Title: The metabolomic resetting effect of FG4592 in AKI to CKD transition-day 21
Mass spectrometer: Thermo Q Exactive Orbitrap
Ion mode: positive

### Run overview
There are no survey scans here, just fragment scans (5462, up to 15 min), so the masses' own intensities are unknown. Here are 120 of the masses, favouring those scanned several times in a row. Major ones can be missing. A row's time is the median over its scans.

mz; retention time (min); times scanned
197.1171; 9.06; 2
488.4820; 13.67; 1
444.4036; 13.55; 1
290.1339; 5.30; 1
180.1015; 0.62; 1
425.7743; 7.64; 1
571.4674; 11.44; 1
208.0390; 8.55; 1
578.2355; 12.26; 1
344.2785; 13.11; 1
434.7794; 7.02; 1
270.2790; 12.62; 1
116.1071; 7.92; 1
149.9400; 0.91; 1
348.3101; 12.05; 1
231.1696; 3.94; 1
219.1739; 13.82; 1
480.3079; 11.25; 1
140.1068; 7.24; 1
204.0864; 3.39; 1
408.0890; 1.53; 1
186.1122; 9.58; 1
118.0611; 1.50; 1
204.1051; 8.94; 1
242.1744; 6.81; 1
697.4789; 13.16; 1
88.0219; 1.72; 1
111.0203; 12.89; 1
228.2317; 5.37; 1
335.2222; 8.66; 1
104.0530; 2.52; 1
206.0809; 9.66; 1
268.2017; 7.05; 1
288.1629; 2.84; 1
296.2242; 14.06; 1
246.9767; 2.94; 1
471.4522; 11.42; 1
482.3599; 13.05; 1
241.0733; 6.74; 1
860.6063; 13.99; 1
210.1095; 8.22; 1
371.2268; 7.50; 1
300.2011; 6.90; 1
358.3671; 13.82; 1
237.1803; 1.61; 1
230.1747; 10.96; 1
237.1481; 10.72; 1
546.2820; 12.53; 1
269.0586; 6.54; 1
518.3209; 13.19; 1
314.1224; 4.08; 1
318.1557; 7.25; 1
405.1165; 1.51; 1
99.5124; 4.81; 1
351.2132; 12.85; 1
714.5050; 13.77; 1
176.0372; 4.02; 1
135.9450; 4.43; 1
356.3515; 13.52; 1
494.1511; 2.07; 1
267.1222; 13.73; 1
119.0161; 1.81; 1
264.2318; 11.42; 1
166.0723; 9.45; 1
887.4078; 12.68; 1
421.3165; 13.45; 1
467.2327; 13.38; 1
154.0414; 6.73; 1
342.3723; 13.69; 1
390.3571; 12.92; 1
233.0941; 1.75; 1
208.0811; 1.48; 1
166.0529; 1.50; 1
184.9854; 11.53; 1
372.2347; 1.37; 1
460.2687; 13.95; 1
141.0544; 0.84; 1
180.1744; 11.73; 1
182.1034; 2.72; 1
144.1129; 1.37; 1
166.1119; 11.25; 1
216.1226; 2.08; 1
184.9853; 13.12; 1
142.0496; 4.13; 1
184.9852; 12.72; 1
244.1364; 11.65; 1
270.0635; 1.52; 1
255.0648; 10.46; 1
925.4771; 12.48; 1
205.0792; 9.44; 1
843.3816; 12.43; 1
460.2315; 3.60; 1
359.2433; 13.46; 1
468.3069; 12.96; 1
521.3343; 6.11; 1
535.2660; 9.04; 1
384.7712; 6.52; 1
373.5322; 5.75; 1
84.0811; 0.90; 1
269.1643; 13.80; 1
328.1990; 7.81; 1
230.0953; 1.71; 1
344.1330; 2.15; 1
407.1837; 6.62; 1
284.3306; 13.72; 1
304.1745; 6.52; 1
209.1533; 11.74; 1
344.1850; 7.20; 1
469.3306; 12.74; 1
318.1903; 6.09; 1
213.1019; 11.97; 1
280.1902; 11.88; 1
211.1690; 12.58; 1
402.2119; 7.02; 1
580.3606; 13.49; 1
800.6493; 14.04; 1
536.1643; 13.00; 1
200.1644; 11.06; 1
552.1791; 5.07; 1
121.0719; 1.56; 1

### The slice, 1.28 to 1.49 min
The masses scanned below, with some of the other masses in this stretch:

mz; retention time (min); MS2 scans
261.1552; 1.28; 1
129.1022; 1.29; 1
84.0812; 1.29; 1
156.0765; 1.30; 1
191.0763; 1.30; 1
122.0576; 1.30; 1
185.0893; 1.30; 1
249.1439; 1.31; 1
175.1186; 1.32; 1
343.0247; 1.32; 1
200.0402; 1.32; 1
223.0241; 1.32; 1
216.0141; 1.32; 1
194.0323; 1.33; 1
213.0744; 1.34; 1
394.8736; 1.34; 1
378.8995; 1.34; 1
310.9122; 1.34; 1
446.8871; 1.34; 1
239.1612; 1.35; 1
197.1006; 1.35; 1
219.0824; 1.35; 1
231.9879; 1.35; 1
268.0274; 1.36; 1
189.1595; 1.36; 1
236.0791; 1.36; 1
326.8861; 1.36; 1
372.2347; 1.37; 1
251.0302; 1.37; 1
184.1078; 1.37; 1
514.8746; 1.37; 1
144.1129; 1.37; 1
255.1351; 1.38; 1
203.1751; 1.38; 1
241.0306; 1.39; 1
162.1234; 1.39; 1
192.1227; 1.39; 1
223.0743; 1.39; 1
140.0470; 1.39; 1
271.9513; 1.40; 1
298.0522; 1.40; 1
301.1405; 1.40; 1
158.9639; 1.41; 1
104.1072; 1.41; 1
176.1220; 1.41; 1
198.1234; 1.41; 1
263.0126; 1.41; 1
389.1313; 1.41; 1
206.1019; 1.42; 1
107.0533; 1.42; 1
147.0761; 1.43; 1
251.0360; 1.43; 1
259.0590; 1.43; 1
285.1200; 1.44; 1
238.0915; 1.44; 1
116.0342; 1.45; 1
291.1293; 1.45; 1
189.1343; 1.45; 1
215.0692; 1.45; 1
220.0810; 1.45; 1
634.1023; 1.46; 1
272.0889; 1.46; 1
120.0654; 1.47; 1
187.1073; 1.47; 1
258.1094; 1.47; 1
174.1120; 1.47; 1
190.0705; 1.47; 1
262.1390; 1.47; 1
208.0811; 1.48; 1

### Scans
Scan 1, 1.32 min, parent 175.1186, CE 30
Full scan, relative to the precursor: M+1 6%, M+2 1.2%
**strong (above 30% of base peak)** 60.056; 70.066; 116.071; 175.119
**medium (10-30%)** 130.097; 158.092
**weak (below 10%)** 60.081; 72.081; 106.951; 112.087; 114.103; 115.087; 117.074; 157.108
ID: Level 2: Arginine | C6H14N4O2 | [M+H]+ | N(CCCC(N)C(=O)O)C(=N)N Regioisomers cannot be ruled out by MS2. Class: Carboxylic acids and derivatives.
Peak formulas, by exact mass:
- 70.066 C4H8N+
- 72.081 C4H10N+
- 112.087 C5H10N3+ (loss of CH5NO2)
- 114.103 C5H12N3+ (loss of CH3NO2)
- 115.087 C5H11N2O+ (loss of CH4N2O)
- 116.071 C5H10NO2+ (piece *CCCC(N)C(=O)O)
- 130.097 C5H12N3O+ (loss of CH3NO)
- 157.108 C6H13N4O+ (loss of H2O)
- 158.092 C6H12N3O2+ (loss of NH3)
- 175.119 C6H15N4O2+ precursor

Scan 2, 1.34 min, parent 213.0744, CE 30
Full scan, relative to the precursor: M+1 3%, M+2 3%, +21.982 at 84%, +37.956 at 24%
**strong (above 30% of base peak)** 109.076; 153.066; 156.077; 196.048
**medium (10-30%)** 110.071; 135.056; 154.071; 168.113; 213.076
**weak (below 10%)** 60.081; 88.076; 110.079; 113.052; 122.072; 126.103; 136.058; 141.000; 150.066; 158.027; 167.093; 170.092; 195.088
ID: Elutes with scan 1, and the two masses fit one molecule, C6H14N4O2, as [M+H]+ there and [M+K]+ here. Tentatively Arginine, NC(N)=NCCCC(N)C(=O)O (C6H14N4O2, [M+K]+). (p = 0.65). Likely class: Carboxylic acids and derivatives. This ion alone may not settle the call.
Peak formulas, by exact mass:
- 109.076 C6H9N2+
- 110.071 C5H8N3+
- 122.072 C6H8N3+
- 156.077 C6H10N3O2+
- 196.048 C6H11KN3O2+ (loss of NH3)
- 213.076 C6H14KN4O2+ precursor

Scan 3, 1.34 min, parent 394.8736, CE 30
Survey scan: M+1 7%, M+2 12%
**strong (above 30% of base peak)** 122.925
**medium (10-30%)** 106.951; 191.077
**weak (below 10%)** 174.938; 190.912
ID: Likely inorganic or metal-containing ion. (p = 0.80)

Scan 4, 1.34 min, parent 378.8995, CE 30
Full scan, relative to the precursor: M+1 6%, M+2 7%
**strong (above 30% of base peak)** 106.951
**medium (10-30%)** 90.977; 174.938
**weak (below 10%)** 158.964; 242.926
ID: Likely inorganic or metal-containing ion. (p = 0.80)

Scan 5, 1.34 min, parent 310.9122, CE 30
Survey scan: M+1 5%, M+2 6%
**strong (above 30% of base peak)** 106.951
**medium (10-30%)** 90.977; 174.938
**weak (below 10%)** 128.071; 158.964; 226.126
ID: Likely inorganic or metal-containing ion. (p = 0.80)

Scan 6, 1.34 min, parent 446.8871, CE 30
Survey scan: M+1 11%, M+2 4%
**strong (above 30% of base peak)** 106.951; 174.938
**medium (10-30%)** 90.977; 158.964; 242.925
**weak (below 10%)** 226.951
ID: Likely inorganic or metal-containing ion. (p = 0.80)

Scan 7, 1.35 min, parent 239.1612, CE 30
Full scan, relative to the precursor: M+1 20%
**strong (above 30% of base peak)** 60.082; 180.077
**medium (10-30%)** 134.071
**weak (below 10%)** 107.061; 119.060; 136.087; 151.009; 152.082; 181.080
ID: By mass alone: 152.082 C7H10N3O+, 136.087 C7H10N3+, 134.071 C7H8N3+.

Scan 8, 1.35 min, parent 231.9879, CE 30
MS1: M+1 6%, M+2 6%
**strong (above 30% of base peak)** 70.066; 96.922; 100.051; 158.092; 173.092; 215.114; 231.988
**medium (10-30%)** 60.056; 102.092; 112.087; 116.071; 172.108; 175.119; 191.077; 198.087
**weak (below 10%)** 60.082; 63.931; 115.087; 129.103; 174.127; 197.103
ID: Not annotated.

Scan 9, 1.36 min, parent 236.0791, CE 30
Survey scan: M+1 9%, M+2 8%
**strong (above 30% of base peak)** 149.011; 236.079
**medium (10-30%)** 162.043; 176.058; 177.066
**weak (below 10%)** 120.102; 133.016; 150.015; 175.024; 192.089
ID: Tentatively Hercynine, C[N+](C)(C)C(Cc1cnc[nH]1)C(=O)[O-] (C9H15N3O2, [M+K]+). (p = 0.65). Likely class: Carboxylic acids and derivatives. This ion alone may not settle the call.
Peak formulas, by exact mass:
- 133.016 C5H6KN2+
- 149.011 C5H6KN2O+ (loss of C4H9NO)
- 162.043 C6H9KN3+ (loss of C3H6O2)
- 176.058 C7H11KN3+ (loss of C2H4O2)
- 192.089 C8H15KN3+ (loss of CO2)
- 236.079 C9H15KN3O2+ precursor

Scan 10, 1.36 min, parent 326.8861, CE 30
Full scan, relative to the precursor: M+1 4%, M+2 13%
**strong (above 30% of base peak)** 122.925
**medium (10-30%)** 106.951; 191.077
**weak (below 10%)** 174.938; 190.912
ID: Likely inorganic or metal-containing ion. (p = 0.80)

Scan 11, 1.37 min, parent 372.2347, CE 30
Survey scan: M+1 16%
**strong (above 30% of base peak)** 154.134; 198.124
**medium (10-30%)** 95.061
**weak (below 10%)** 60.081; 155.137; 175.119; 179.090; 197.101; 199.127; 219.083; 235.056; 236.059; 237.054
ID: By mass alone: 154.134 C8H16N3+, 95.061 C5H7N2+. Candidate ion formulas, none certain: C15H30N7O4+, score 0.40.

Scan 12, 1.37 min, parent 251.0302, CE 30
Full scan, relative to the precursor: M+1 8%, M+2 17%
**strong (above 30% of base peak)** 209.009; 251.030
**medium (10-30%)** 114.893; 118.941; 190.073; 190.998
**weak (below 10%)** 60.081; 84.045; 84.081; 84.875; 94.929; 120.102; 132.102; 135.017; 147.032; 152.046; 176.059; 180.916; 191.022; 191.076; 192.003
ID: Unknown.

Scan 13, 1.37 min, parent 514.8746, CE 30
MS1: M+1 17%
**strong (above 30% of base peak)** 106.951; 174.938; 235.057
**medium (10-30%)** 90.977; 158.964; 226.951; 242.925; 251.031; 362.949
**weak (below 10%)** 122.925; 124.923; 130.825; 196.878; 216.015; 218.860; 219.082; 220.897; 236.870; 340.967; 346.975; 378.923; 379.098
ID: Likely inorganic or metal-containing ion. (p = 0.80)

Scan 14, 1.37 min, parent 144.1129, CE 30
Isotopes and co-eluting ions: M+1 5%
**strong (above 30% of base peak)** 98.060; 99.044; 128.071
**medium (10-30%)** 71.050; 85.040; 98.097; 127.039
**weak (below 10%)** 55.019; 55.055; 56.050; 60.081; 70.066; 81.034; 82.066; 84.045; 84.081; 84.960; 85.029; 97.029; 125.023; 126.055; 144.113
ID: Best ion formula, uncertain: C6H14N3O+.

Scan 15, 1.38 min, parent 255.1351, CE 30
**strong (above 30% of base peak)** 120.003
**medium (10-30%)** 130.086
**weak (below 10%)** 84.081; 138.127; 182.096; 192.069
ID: By mass alone: 130.086 C6H12NO2+, 84.081 C5H10N+.

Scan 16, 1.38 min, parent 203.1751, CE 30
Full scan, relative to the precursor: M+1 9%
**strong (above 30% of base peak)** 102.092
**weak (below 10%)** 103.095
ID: Ion formula C10H23N2O2+; adduct and structure open. (p = 1.00).
Peak formulas, by exact mass:
- 102.092 C5H12NO+

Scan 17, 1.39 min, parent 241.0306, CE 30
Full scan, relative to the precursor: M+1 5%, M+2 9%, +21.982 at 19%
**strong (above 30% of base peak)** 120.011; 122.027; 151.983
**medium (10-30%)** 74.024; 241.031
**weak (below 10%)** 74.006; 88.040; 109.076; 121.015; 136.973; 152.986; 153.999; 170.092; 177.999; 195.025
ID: [M+H]+, C6H12N2O4S2, NC(CSSCC(N)C(=O)O)C(=O)O, Cystine [level 2]. Class: Carboxylic acids and derivatives.
Peak formulas, by exact mass:
- 74.006 C2H4NS+
- 74.024 C2H4NO2+
- 88.040 C3H6NO2+
- 120.011 C3H6NO2S+
- 122.027 C3H8NO2S+
- 136.973 C3H5O2S2+
- 151.983 C3H6NO2S2+ (loss of C3H7NO2)
- 153.999 C3H8NO2S2+ (loss of C3H5NO2)
- 177.999 C5H8NO2S2+ (loss of CH5NO2)
- 195.025 C5H11N2O2S2+ (loss of CH2O2)
- 241.031 C6H13N2O4S2+ precursor

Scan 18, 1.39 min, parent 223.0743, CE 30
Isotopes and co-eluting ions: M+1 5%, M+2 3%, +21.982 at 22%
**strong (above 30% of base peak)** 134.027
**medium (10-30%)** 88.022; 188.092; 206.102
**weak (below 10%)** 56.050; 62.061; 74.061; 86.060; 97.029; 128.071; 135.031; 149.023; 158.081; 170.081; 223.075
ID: [M+H]+ of C7H14N2O4S, probably Cystathionine, NC(CCSCC(N)C(=O)O)C(=O)O. (p = 0.87). Likely class: Carboxylic acids and derivatives.
Peak formulas, by exact mass:
- 56.050 C3H6N+
- 86.060 C4H8NO+
- 88.022 C3H6NS+
- 134.027 C4H8NO2S+ (loss of C3H7NO2)
- 158.081 C7H12NO3+ (loss of H3NOS)
- 223.075 C7H15N2O4S+ precursor
Structure candidates for C7H14N2O4S [M+H]+, most likely first:
- Cystathionine, NC(CCSCC(N)C(=O)O)C(=O)O 87%
- something else 13%

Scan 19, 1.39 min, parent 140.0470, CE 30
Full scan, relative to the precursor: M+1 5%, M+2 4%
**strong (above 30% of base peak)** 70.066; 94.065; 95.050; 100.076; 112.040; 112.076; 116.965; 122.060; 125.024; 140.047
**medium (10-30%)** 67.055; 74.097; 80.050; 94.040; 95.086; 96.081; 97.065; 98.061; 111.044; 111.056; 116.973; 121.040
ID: Ion formula C5H11KNO+; adduct and structure open. This ion alone may not settle the call.

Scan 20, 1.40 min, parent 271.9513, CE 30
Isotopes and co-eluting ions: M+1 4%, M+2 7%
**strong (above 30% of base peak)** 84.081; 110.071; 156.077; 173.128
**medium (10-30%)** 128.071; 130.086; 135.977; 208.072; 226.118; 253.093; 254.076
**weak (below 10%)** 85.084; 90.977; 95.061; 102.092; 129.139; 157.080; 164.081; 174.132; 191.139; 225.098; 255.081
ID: Unassigned.

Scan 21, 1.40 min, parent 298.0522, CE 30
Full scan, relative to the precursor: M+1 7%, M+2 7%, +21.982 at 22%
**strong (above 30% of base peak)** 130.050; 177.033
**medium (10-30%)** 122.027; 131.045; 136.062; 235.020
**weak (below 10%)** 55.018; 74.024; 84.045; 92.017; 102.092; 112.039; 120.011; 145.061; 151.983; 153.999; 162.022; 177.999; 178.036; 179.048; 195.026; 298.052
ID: [M+H]+ of C8H15N3O5S2; probably Cystinylglycine, NC(CSSCC(N)C(=O)NCC(=O)O)C(=O)O or a near isomer. (p = 0.89). Likely class: Carboxylic acids and derivatives.
Peak formulas, by exact mass:
- 102.092 C5H12NO+
- 112.039 C5H6NO2+
- 122.027 C3H8NO2S+
- 130.050 C5H8NO3+
- 131.045 C4H7N2O3+
- 145.061 C5H9N2O3+
- 151.983 C3H6NO2S2+
- 177.033 C5H9N2O3S+
- 179.048 C5H11N2O3S+
- 195.026 C5H11N2O2S2+
- 235.020 C7H11N2O3S2+ (loss of CH5NO2)
- 298.052 C8H16N3O5S2+ precursor

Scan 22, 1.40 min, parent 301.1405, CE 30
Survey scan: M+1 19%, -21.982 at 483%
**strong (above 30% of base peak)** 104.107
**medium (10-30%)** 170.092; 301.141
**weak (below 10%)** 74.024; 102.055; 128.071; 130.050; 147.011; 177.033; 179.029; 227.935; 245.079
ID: Best ion formula, uncertain: C16H22NaO4+. A better scan would help confirm this. Much of the strong signal is not assigned to this ion.

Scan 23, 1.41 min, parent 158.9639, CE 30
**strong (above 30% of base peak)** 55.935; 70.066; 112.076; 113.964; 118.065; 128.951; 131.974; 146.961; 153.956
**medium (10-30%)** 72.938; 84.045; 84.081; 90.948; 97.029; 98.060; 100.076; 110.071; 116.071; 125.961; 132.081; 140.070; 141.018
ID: No confident match or formula.

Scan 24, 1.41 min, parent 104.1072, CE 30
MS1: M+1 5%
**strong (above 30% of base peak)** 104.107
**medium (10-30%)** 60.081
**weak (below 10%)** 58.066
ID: Best ion formula, uncertain: C5H14NO+. Possibly formed in the source. (p = 0.70).
Peak formulas, by exact mass:
- 58.066 C3H8N+ (loss of C2H6O)
- 60.081 C3H10N+ (loss of C2H4O)
- 104.107 C5H14NO+ precursor

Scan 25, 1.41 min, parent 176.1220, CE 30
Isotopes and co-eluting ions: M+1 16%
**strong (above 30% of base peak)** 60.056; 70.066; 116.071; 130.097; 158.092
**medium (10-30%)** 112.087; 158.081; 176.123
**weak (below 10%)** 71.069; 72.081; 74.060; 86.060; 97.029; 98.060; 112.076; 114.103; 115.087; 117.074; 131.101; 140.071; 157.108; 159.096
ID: Tentatively Arginine, NC(N)=NCCCC(N)C(=O)O (C6H14N4O2, [M+H]+). (p = 0.65) Likely class: Carboxylic acids and derivatives. The selected precursor is its M+1 isotope peak.

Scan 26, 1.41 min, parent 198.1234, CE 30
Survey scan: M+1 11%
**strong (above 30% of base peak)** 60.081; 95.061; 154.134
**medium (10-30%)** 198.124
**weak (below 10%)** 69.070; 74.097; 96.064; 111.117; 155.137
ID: Elutes with scan 9, and the two masses fit one molecule, C9H15N3O2, as [M+K]+ there and [M+H]+ here. Tentatively Hercynine, C[N+](C)(C)C(Cc1cnc[nH]1)C(=O)[O-] (C9H15N3O2, [M+H]+). (p = 0.70). Likely class: Carboxylic acids and derivatives.
Peak formulas, by exact mass:
- 60.081 C3H10N+
- 69.070 C5H9+
- 95.061 C5H7N2+
- 111.117 C8H15+ (loss of CHN3O2)
- 154.134 C8H16N3+ (loss of CO2)
- 198.124 C9H16N3O2+ precursor
Structure candidates for C9H15N3O2 [M+H]+, most likely first:
- Hercynine, C[N+](C)(C)C(Cc1cnc[nH]1)C(=O)[O-] 70%
- something else 30%

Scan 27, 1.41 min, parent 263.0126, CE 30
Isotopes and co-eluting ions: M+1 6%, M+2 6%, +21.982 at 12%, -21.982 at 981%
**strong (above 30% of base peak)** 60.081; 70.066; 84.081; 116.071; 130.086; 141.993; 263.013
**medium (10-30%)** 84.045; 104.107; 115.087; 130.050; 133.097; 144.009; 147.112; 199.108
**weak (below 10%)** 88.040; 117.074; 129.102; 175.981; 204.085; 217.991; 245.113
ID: Appears at about the same time as scan 17, and together they fit one molecule, C6H12N2O4S2, as [M+H]+ there and [M+Na]+ here. That would make the ion C6H12N2NaO4S2+.
Peak formulas, by exact mass:
- 60.081 C3H10N+
- 70.066 C4H8N+
- 84.045 C4H6NO+
- 84.081 C5H10N+
- 88.040 C3H6NO2+
- 115.087 C5H11N2O+
- 116.071 C5H10NO2+
- 130.050 C5H8NO3+
- 130.086 C6H12NO2+
- 141.993 C3H5NNaO2S+
- 144.009 C3H7NNaO2S+
- 175.981 C3H7NNaO2S2+ (loss of C3H5NO2)
- 263.013 C6H12N2NaO4S2+ precursor

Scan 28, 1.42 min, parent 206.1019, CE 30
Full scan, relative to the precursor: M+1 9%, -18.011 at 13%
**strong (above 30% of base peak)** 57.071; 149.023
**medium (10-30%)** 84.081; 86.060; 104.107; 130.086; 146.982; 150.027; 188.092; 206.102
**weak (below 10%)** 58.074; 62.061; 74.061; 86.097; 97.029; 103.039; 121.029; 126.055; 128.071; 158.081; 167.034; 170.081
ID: Ion formula C8H16NO5+; adduct and structure open. Much of the strong signal is not assigned to this ion.

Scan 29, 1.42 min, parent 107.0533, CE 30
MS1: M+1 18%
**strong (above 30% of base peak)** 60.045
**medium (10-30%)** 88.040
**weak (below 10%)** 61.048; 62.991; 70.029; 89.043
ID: [M+H]+ of C3H7NO3, probably SERINE, NC(CO)C(=O)O. (p = 0.82) Likely class: Carboxylic acids and derivatives. The selected precursor is its M+1 isotope peak.

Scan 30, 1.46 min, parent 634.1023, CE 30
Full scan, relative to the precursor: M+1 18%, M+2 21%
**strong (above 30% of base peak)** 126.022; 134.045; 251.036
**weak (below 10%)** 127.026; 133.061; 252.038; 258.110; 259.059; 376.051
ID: Candidate ion formulas, none certain: C19H30N3O17P2+, score 0.33.

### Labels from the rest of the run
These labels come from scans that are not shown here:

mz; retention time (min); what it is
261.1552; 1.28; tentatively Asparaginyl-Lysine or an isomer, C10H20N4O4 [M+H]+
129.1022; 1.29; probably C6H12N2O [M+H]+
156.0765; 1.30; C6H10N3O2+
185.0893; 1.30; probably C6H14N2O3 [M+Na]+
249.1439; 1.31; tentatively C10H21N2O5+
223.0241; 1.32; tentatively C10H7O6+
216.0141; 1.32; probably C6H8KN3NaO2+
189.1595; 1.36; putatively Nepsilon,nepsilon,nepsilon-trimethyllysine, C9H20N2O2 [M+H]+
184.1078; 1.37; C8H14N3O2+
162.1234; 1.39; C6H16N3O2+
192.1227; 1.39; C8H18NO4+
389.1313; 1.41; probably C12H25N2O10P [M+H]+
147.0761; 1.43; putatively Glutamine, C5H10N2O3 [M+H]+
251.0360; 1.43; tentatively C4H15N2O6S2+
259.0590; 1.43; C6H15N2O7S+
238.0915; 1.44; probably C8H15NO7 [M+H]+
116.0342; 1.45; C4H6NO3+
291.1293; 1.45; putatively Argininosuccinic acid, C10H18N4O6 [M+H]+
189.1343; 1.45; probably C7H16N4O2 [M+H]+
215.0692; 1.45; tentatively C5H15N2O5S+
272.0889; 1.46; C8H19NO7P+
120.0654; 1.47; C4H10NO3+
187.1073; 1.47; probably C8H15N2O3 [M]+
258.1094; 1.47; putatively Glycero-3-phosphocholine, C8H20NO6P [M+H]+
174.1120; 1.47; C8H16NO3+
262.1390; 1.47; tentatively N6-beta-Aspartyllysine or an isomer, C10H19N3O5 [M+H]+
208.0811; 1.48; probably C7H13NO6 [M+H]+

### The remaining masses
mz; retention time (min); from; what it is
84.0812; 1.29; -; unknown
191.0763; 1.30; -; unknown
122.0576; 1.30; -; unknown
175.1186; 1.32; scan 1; putatively Arginine, C6H14N4O2 [M+H]+
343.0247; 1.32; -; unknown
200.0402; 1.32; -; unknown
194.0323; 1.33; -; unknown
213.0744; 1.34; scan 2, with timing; probably [M+K]+ of the molecule that gives 175.1186 (putatively Arginine)
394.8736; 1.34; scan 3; probably an inorganic or metal-containing ion
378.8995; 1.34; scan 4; probably an inorganic or metal-containing ion
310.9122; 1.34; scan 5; probably an inorganic or metal-containing ion
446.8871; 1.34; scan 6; probably an inorganic or metal-containing ion
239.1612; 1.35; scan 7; unknown
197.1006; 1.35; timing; probably [M+Na]+ of the molecule that gives 175.1186 (putatively Arginine)
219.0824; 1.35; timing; probably [M+2Na-H]+ of the molecule that gives 175.1186 (putatively Arginine)
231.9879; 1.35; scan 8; unknown
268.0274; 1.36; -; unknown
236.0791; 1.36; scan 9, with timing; probably [M+K]+ of the molecule that gives 198.1234 (tentatively Hercynine)
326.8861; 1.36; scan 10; probably an inorganic or metal-containing ion
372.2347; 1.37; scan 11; unknown
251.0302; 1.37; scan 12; unknown
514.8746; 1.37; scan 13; probably an inorganic or metal-containing ion
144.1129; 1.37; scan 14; tentatively C6H14N3O+
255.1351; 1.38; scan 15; unknown
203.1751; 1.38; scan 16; C10H23N2O2+
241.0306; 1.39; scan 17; putatively Cystine, C6H12N2O4S2 [M+H]+
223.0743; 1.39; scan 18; likely Cystathionine, C7H14N2O4S [M+H]+
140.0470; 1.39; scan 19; probably C5H11KNO+
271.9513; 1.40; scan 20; unknown
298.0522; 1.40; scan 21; likely Cystinylglycine or an isomer, C8H15N3O5S2 [M+H]+
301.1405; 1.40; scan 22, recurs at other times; tentatively C16H22NaO4+ (the spectrum may be mixed) (perhaps background, or a peak's tail)
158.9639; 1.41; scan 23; unknown
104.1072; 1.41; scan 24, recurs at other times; tentatively C5H14NO+ (perhaps background, or a peak's tail)
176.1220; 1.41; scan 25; perhaps an isotope peak of C6H15N4O2+
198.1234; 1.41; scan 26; tentatively Hercynine, C9H15N3O2 [M+H]+
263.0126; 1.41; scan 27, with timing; probably [M+Na]+ of the molecule that gives 241.0306 (putatively Cystine)
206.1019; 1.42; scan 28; probably C8H16NO5+ (the spectrum may be mixed)
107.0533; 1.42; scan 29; perhaps an isotope peak of C3H8NO3+
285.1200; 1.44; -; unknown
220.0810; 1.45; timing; probably [M+H-H2O]+ of the molecule that gives 238.0915 (C8H15NO7)
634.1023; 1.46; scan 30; unknown
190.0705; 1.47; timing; probably [M+H-H2O]+ of the molecule that gives 208.0811 (C7H13NO6)

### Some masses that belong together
- At 1.32 min, 4 masses probably come from one molecule, putatively Arginine (C6H14N4O2): 175.1186 [M+H]+, 197.1006 [M+Na]+, 213.0744 [M+K]+ and 219.0824 [M+2Na-H]+.
- At 1.39 min, 2 masses probably come from one molecule, putatively Cystine (C6H12N2O4S2): 241.0306 [M+H]+ and 263.0126 [M+Na]+.
- At 1.41 min, 2 masses probably come from one molecule, tentatively Hercynine (C9H15N3O2): 198.1234 [M+H]+ and 236.0791 [M+K]+.
- At 1.44 min, 2 masses probably come from one molecule, C8H15NO7: 238.0915 [M+H]+ and 220.0810 [M+H-H2O]+.
- At 1.48 min, 2 masses probably come from one molecule, C7H13NO6: 208.0811 [M+H]+ and 190.0705 [M+H-H2O]+.